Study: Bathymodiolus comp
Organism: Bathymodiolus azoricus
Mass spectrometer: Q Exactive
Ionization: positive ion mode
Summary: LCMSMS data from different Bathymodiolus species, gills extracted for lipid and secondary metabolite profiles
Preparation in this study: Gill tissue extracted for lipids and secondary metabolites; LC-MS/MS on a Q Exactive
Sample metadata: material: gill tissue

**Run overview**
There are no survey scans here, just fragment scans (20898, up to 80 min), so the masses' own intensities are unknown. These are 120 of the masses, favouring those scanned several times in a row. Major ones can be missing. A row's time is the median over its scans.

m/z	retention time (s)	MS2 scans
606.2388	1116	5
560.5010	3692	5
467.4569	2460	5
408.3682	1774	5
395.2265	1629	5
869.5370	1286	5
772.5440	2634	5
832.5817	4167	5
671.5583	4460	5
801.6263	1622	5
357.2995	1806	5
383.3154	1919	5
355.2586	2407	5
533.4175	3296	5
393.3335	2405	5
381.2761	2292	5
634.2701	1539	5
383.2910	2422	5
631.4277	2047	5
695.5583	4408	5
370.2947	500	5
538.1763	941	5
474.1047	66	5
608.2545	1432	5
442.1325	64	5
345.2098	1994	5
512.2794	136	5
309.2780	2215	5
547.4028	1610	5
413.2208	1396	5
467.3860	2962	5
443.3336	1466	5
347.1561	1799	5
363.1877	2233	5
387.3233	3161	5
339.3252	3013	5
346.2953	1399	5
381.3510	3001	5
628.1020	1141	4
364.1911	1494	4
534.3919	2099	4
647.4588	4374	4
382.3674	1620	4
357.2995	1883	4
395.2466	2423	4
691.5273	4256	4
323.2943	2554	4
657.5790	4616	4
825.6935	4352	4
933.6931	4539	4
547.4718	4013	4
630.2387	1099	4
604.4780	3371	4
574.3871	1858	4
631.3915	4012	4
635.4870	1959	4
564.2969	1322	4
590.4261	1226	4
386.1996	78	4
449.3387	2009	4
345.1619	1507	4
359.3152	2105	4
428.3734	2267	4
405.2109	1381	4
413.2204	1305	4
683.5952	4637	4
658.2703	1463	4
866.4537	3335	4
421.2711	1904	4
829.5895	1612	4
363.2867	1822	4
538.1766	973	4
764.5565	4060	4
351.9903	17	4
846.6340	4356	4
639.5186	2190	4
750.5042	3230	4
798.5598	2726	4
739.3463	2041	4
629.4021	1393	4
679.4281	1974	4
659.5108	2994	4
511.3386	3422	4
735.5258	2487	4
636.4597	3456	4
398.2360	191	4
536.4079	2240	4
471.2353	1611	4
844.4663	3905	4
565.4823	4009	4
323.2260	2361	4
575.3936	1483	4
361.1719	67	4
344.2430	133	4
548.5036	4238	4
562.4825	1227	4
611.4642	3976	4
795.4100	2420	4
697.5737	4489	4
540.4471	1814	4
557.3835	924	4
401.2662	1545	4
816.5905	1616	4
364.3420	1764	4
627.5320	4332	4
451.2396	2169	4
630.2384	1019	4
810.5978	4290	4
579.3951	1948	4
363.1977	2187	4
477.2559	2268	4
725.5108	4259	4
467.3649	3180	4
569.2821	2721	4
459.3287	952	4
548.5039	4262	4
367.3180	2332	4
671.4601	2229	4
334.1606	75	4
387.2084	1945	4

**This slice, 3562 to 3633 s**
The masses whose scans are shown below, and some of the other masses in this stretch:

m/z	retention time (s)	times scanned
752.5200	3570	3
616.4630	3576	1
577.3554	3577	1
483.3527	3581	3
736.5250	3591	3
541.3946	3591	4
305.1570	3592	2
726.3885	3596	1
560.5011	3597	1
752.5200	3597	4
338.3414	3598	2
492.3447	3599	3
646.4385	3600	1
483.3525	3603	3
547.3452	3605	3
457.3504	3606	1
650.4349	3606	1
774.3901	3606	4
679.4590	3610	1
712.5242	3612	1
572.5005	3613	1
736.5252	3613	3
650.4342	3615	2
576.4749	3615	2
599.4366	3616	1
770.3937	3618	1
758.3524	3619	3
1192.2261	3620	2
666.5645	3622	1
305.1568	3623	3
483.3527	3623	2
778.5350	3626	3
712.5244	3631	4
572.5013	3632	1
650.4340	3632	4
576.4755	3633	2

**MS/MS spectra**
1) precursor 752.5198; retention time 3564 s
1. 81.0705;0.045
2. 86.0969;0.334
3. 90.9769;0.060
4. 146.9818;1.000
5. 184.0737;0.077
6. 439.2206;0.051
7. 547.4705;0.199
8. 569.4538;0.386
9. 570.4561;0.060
Composition C40H76NNaO8P+; not identified further. Class: Glycerophospholipids.
Peak assignments: m/z 81.0705 C6H9+ | m/z 86.0969 C5H12N+ | m/z 146.9818 C2H5NaO4P+ | m/z 547.4705 C33H64NaO4+

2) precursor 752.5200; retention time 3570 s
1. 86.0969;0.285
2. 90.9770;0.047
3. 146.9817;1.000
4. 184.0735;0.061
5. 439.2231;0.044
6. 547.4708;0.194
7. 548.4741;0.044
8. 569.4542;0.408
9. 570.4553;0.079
Composition C40H76NNaO8P+; not identified further.
Peak assignments: m/z 86.0969 C5H12N+ | m/z 146.9817 C2H5NaO4P+ | m/z 439.2231 C21H37NaO6P+ | m/z 547.4708 C33H64NaO4+

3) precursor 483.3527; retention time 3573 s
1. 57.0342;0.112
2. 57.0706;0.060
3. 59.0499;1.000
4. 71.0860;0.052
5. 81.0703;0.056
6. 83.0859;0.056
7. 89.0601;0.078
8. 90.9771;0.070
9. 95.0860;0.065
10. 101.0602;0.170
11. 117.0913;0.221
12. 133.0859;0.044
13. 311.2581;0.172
[M+H]+ of C24H50O9. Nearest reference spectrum PPG (8), CC(O)COC(C)COC(C)COC(C)COC(C)COC(C)COC(C)COC(C)CO; the fit is partial, so an isomer is as likely.
Peak assignments: m/z 57.0342 C3H5O+ | m/z 59.0499 C3H7O+ | m/z 117.0913 C6H13O2+

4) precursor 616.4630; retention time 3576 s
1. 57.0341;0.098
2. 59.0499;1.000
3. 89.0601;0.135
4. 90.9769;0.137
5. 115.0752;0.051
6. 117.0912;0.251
[M+NH4]+ of C30H62O11: PPG (10), CC(O)COC(C)COC(C)COC(C)COC(C)COC(C)COC(C)COC(C)COC(C)COC(C)CO, or an isomer much like it.
Possible structures for C30H62O11 [M+NH4]+ (probability): 0.39 PPG (10), CC(O)COC(C)COC(C)COC(C)COC(C)COC(C)COC(C)COC(C)COC(C)COC(C)CO | 0.06 CC(O)COC(C)COC(C)COC(C)COC(C)COCC(C)OCC(C)OCC(C)OCC(C)OCC(C)O | 0.55 something else
Peak assignments: m/z 57.0341 C3H5O+ | m/z 59.0499 C3H7O+ | m/z 89.0601 C4H9O2+ | m/z 115.0752 C6H11O2+ | m/z 117.0912 C6H13O2+

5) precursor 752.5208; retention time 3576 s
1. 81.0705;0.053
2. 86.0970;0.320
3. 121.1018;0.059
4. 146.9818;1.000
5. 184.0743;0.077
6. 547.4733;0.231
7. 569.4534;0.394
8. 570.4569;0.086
Composition C40H76NNaO8P+; not identified further. Class: Glycerophospholipids.
Peak assignments: m/z 81.0705 C6H9+ | m/z 86.0970 C5H12N+ | m/z 121.1018 C9H13+ | m/z 146.9818 C2H5NaO4P+

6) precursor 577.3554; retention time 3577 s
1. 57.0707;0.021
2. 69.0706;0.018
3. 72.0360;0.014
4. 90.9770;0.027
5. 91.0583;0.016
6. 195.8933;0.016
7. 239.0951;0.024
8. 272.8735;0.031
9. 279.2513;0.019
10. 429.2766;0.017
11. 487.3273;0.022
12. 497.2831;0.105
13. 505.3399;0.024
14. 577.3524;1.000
By mass alone: 69.0706 C5H9+, 57.0707 C4H9+. No formula scored well. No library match.

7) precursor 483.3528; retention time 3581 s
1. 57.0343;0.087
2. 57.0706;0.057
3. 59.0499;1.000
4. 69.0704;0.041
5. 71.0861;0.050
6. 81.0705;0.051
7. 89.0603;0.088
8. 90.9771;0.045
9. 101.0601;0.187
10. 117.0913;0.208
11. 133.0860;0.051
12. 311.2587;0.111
Formula C24H50O9, ion [M+H]+. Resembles PPG (8) (CC(COC(C)COC(C)COC(C)COC(C)COC(C)COC(C)CO)OCC(C)O) but not peak for peak; possibly an isomer.
Peak assignments: m/z 57.0343 C3H5O+ | m/z 59.0499 C3H7O+ | m/z 117.0913 C6H13O2+

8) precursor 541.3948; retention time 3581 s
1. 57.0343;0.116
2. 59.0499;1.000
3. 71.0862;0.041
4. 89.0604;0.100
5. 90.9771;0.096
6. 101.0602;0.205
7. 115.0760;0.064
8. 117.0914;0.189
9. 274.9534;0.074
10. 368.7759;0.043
C27H56O10, [M+H]+: PPG (9) or an isomer (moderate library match). CC(O)COC(C)COC(C)COC(C)COC(C)COC(C)COC(C)COC(C)COC(C)CO. (Organic oxygen compounds / Organooxygen compounds).
Peak assignments: m/z 57.0343 C3H5O+ | m/z 59.0499 C3H7O+ | m/z 115.0760 C6H11O2+ | m/z 117.0914 C6H13O2+

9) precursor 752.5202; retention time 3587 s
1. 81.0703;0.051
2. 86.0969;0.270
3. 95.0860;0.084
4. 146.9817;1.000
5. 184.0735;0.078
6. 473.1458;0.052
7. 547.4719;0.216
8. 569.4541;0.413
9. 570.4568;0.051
Composition C40H76NNaO8P+; not identified further. Class: Glycerophospholipids.
Peak assignments: m/z 81.0703 C6H9+ | m/z 86.0969 C5H12N+ | m/z 95.0860 C7H11+ | m/z 146.9817 C2H5NaO4P+

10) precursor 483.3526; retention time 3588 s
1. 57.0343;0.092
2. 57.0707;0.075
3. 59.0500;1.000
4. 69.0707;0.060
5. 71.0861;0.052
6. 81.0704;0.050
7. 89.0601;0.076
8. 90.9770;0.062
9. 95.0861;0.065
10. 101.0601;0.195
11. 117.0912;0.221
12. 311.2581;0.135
Formula C24H50O9, ion [M+H]+. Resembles PPG (8) (CC(O)COC(C)COC(C)COC(C)COC(C)COC(C)COC(C)COC(C)CO) but not peak for peak; possibly an isomer. Belongs to Organic oxygen compounds > Organooxygen compounds.
Peak assignments: m/z 57.0343 C3H5O+ | m/z 59.0500 C3H7O+ | m/z 117.0912 C6H13O2+

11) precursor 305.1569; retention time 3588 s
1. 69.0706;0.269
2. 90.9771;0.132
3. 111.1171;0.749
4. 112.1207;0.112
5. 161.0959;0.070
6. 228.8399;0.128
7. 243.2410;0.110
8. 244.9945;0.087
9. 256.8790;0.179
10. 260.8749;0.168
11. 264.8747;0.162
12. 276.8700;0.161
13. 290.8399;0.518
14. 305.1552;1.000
By mass alone: 111.1171 C8H15+, 69.0706 C5H9+. No formula scored well. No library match.

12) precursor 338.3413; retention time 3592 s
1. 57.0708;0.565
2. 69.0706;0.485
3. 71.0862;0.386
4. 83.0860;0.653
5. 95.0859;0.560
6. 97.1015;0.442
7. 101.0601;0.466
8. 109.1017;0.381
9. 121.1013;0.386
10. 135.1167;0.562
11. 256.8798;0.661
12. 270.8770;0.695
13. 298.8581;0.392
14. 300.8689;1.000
Composition C22H44NO+; not identified further. May be an in-source fragment.
Peak assignments: m/z 57.0708 C4H9+ | m/z 69.0706 C5H9+ | m/z 71.0862 C5H11+ | m/z 83.0860 C6H11+ | m/z 95.0859 C7H11+ | m/z 97.1015 C7H13+ | m/z 109.1017 C8H13+ | m/z 121.1013 C9H13+ | m/z 135.1167 C10H15+

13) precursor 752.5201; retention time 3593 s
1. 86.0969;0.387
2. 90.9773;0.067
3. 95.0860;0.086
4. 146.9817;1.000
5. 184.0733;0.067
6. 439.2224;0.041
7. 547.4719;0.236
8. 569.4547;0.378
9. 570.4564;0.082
Composition C40H76NNaO8P+; not identified further. Class: Glycerophospholipids.
Peak assignments: m/z 86.0969 C5H12N+ | m/z 95.0860 C7H11+ | m/z 146.9817 C2H5NaO4P+ | m/z 439.2224 C21H37NaO6P+

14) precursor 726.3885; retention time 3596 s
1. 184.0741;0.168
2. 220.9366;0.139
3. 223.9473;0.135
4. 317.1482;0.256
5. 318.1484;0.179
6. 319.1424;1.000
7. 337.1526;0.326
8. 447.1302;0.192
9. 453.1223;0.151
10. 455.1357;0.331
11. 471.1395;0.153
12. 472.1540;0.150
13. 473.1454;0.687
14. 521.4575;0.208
No formula scored well. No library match.

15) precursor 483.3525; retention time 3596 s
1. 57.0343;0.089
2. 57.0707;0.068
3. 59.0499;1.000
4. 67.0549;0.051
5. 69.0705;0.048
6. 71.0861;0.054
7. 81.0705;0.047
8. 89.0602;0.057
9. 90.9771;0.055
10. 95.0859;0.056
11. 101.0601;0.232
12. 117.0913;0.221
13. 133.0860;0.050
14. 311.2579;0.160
Tentative: PPG (8) (C24H50O9, [M+H]+), CC(O)COC(C)COC(C)COC(C)COC(C)COC(C)COC(C)COC(C)CO, or a close isomer. Compound class: Organooxygen compounds.
Peak assignments: m/z 57.0343 C3H5O+ | m/z 59.0499 C3H7O+ | m/z 117.0913 C6H13O2+

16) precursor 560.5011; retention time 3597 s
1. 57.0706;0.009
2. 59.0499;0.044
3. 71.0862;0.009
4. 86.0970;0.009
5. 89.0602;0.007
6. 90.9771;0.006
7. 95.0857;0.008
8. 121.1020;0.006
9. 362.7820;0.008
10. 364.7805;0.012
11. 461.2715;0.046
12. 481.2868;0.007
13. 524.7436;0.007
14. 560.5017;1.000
Ion formula probably C34H67NNaO3+.

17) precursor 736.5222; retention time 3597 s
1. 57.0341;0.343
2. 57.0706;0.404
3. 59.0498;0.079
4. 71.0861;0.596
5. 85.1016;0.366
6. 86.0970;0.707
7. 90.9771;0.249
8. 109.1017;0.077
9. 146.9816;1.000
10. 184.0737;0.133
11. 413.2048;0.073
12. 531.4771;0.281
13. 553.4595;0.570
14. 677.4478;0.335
Likely formula C40H76NO7P ([M+Na]+, ion C40H76NNaO7P+).
Peak assignments: m/z 57.0341 C3H5O+ | m/z 57.0706 C4H9+ | m/z 59.0498 C3H7O+ | m/z 71.0861 C5H11+ | m/z 85.1016 C6H13+ | m/z 86.0970 C5H12N+ | m/z 109.1017 C8H13+ | m/z 146.9816 C2H5NaO4P+

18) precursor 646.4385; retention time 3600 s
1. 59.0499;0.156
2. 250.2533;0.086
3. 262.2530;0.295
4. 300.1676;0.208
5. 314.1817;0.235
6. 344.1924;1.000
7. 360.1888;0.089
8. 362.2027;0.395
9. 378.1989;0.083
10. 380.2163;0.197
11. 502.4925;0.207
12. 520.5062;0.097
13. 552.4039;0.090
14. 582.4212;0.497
By mass alone: 59.0499 C3H7O+. No formula scored well. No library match.

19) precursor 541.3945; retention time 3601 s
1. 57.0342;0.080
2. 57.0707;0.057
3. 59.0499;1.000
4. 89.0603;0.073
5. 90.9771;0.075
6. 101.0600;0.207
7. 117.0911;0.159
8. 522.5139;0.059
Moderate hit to PPG (9), C(OC(C)COC(C)COC(C)COC(C)COC(C)COC(C)COC(C)CO)C(C)OCC(C)O; C27H56O10 as [M+H]+. The formula is firmer than the structure. Compound class: Organic oxygen compounds / Organooxygen compounds.
Peak assignments: m/z 57.0342 C3H5O+ | m/z 59.0499 C3H7O+ | m/z 117.0911 C6H13O2+

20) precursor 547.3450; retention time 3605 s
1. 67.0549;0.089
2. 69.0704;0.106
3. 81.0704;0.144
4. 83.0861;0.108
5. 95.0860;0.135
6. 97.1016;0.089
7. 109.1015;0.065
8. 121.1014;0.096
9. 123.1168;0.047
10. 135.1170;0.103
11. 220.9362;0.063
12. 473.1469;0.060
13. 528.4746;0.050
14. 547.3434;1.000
By mass alone: 135.1170 C10H15+, 123.1168 C9H15+, 121.1014 C9H13+, 109.1015 C8H13+, 97.1016 C7H13+, 95.0860 C7H11+, 83.0861 C6H11+, 81.0704 C6H9+, 69.0704 C5H9+, 67.0549 C5H7+. Tentative formulas, best first: C32H51O5S+ 0.25; C26H52NaO10+ 0.10. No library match.

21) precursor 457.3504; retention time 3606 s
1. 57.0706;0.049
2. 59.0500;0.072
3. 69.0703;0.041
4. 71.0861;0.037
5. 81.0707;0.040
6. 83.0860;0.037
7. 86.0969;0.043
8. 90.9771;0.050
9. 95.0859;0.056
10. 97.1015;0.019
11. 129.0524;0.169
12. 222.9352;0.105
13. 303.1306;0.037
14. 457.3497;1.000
By mass alone: 97.1015 C7H13+, 95.0859 C7H11+, 86.0969 C5H12N+, 83.0860 C6H11+, 81.0707 C6H9+, 71.0861 C5H11+, 69.0703 C5H9+, 59.0500 C3H7O+, 57.0706 C4H9+. Possible markers: 86.0969 (leucine or isoleucine immonium). No formula scored well. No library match.

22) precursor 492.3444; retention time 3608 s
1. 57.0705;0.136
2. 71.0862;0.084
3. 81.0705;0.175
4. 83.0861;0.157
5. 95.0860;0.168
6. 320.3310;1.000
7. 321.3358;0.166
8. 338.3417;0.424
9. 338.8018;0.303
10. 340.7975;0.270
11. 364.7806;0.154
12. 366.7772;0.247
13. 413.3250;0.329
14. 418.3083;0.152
Probably LPE O-20:2, C25H50NO6P, as [M+H]+.
Peak assignments: m/z 57.0705 C4H9+ | m/z 71.0862 C5H11+ | m/z 81.0705 C6H9+ | m/z 83.0861 C6H11+ | m/z 95.0860 C7H11+ | m/z 320.3310 C22H42N+ | m/z 338.3417 C22H44NO+ | m/z 418.3083 C22H45NO4P+

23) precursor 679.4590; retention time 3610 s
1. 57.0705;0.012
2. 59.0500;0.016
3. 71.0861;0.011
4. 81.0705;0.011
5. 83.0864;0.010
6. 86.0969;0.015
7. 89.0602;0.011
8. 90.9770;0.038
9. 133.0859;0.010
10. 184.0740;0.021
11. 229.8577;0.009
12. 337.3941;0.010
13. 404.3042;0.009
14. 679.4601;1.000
By mass alone: 89.0602 C4H9O2+, 86.0969 C5H12N+, 83.0864 C6H11+, 81.0705 C6H9+, 71.0861 C5H11+, 57.0705 C4H9+. Possible markers: 89.0602 (polyethylene glycol unit). No formula scored well. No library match.

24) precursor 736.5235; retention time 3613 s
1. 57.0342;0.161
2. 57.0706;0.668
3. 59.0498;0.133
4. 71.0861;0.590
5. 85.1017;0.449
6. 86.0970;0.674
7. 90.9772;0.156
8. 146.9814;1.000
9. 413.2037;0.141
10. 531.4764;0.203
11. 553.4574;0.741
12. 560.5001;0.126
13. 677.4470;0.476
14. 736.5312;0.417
Likely formula C40H76NO7P ([M+Na]+, ion C40H76NNaO7P+). Class: Glycerophospholipids.
Peak assignments: m/z 57.0342 C3H5O+ | m/z 57.0706 C4H9+ | m/z 59.0498 C3H7O+ | m/z 71.0861 C5H11+ | m/z 85.1017 C6H13+ | m/z 86.0970 C5H12N+ | m/z 146.9814 C2H5NaO4P+ | m/z 736.5312 C40H76NNaO7P+ precursor

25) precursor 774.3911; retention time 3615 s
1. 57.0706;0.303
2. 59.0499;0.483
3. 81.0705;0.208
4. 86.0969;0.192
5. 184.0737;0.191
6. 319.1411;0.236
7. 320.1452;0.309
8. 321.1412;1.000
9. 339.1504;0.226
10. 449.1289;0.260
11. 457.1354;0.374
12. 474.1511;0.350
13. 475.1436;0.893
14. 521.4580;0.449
By mass alone: 86.0969 C5H12N+, 81.0705 C6H9+, 59.0499 C3H7O+, 57.0706 C4H9+. No formula scored well. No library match.

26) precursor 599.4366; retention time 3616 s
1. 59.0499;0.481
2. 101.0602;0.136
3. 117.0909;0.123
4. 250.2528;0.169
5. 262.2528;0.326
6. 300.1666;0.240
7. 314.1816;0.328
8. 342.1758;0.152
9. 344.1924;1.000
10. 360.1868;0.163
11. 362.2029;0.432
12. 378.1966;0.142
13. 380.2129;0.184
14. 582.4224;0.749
Ion formula probably C30H63O11+. This scan alone may not settle the call. Some main peaks are unassigned, so the spectrum may be mixed.

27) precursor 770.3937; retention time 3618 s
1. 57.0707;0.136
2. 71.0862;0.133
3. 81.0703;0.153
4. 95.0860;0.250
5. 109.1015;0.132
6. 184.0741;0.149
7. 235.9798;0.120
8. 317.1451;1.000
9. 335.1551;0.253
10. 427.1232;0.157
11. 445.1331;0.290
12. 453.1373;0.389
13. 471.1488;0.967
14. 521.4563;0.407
By mass alone: 109.1015 C8H13+, 95.0860 C7H11+, 81.0703 C6H9+, 71.0862 C5H11+, 57.0707 C4H9+. No formula scored well. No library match.

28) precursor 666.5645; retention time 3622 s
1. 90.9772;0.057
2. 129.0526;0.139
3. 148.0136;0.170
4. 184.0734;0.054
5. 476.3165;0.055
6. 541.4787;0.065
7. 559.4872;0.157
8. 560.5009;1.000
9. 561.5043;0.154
Ion formula probably C44H76NOS+.
Peak assignments: m/z 559.4872 C40H63O+ | m/z 560.5009 C37H68OS+•

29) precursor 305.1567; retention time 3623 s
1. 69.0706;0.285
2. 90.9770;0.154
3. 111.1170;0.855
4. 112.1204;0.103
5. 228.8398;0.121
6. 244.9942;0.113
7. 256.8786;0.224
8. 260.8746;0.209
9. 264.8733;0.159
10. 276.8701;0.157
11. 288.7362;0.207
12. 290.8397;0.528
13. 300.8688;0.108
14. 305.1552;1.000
By mass alone: 111.1170 C8H15+, 69.0706 C5H9+. No formula scored well. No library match.

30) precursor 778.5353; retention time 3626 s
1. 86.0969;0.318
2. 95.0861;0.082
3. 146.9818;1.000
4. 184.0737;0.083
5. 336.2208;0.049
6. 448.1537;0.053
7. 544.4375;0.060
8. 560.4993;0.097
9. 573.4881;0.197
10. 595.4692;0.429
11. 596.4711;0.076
Likely formula C42H78NO8P ([M+Na]+, ion C42H78NNaO8P+).
Peak assignments: m/z 86.0969 C5H12N+ | m/z 95.0861 C7H11+ | m/z 146.9818 C2H5NaO4P+ | m/z 544.4375 C34H58NO4+

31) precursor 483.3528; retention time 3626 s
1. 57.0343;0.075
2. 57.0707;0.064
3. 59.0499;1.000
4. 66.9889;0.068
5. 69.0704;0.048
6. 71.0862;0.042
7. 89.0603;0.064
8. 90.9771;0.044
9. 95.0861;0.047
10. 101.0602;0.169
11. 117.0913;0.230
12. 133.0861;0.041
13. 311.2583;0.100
Tentative: PPG (8) (C24H50O9, [M+H]+), CC(O)COC(C)COC(C)COC(C)COC(C)COC(C)COC(C)COC(C)CO, or a close isomer.
Peak assignments: m/z 57.0343 C3H5O+ | m/z 59.0499 C3H7O+ | m/z 117.0913 C6H13O2+

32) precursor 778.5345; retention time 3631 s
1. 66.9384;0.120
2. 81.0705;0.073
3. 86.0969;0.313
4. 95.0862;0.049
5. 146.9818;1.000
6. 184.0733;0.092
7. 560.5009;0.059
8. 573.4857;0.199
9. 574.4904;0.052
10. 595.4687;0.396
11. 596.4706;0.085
Likely formula C42H78NO8P ([M+Na]+, ion C42H78NNaO8P+). Class: Glycerophospholipids.
Peak assignments: m/z 81.0705 C6H9+ | m/z 86.0969 C5H12N+ | m/z 95.0862 C7H11+ | m/z 146.9818 C2H5NaO4P+ | m/z 560.5009 C34H67NNaO3+ | m/z 573.4857 C35H66NaO4+ | m/z 595.4687 C37H64NaO4+

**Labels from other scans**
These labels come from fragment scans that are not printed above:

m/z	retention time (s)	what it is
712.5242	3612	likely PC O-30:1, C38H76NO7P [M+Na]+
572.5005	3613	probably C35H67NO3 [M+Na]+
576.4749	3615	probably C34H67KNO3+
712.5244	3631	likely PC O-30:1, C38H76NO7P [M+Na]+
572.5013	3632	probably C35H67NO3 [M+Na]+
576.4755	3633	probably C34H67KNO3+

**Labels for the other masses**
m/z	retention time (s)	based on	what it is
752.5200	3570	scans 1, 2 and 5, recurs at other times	C40H76NNaO8P+ (perhaps background, or a peak's tail)
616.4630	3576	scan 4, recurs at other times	PPG (10) or an isomer, C30H62O11 [M+NH4]+, usually a lab contaminant (perhaps background, or a peak's tail)
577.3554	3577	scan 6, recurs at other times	unassigned (perhaps background, or a peak's tail)
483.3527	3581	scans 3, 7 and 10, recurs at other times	tentatively PPG (8) or an isomer, C24H50O9 [M+H]+, usually a lab contaminant (perhaps background, or a peak's tail)
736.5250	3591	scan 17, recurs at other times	probably C40H76NO7P [M+Na]+ (perhaps background, or a peak's tail)
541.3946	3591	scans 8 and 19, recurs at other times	tentatively PPG (9) or an isomer, C27H56O10 [M+H]+, usually a lab contaminant (perhaps background, or a peak's tail)
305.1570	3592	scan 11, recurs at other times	unassigned (perhaps background, or a peak's tail)
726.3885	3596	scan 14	unassigned
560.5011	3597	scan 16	tentatively C34H67NNaO3+
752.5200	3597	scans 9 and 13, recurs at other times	C40H76NNaO8P+ (perhaps background, or a peak's tail)
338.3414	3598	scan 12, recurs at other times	C22H44NO+ (perhaps background, or a peak's tail)
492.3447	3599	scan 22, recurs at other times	likely LPE O-20:2, C25H50NO6P [M+H]+ (perhaps background, or a peak's tail)
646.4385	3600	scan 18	unassigned
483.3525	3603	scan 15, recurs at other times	tentatively PPG (8) or an isomer, C24H50O9 [M+H]+, usually a lab contaminant (perhaps background, or a peak's tail)
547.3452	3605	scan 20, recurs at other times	unassigned (perhaps background, or a peak's tail)
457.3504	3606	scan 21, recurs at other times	unassigned (perhaps background, or a peak's tail)
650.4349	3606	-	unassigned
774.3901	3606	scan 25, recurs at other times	unassigned (perhaps background, or a peak's tail)
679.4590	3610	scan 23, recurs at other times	unassigned (perhaps background, or a peak's tail)
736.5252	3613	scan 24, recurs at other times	probably C40H76NO7P [M+Na]+ (perhaps background, or a peak's tail)
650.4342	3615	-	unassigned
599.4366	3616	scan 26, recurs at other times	tentatively C30H63O11+ (the spectrum may be mixed) (perhaps background, or a peak's tail)
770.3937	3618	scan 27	unassigned
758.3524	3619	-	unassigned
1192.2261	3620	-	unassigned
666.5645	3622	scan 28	tentatively C44H76NOS+
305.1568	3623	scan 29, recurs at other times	unassigned (perhaps background, or a peak's tail)
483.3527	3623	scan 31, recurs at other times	tentatively PPG (8) or an isomer, C24H50O9 [M+H]+, usually a lab contaminant (perhaps background, or a peak's tail)
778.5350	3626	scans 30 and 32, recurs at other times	probably C42H78NO8P [M+Na]+ (perhaps background, or a peak's tail)
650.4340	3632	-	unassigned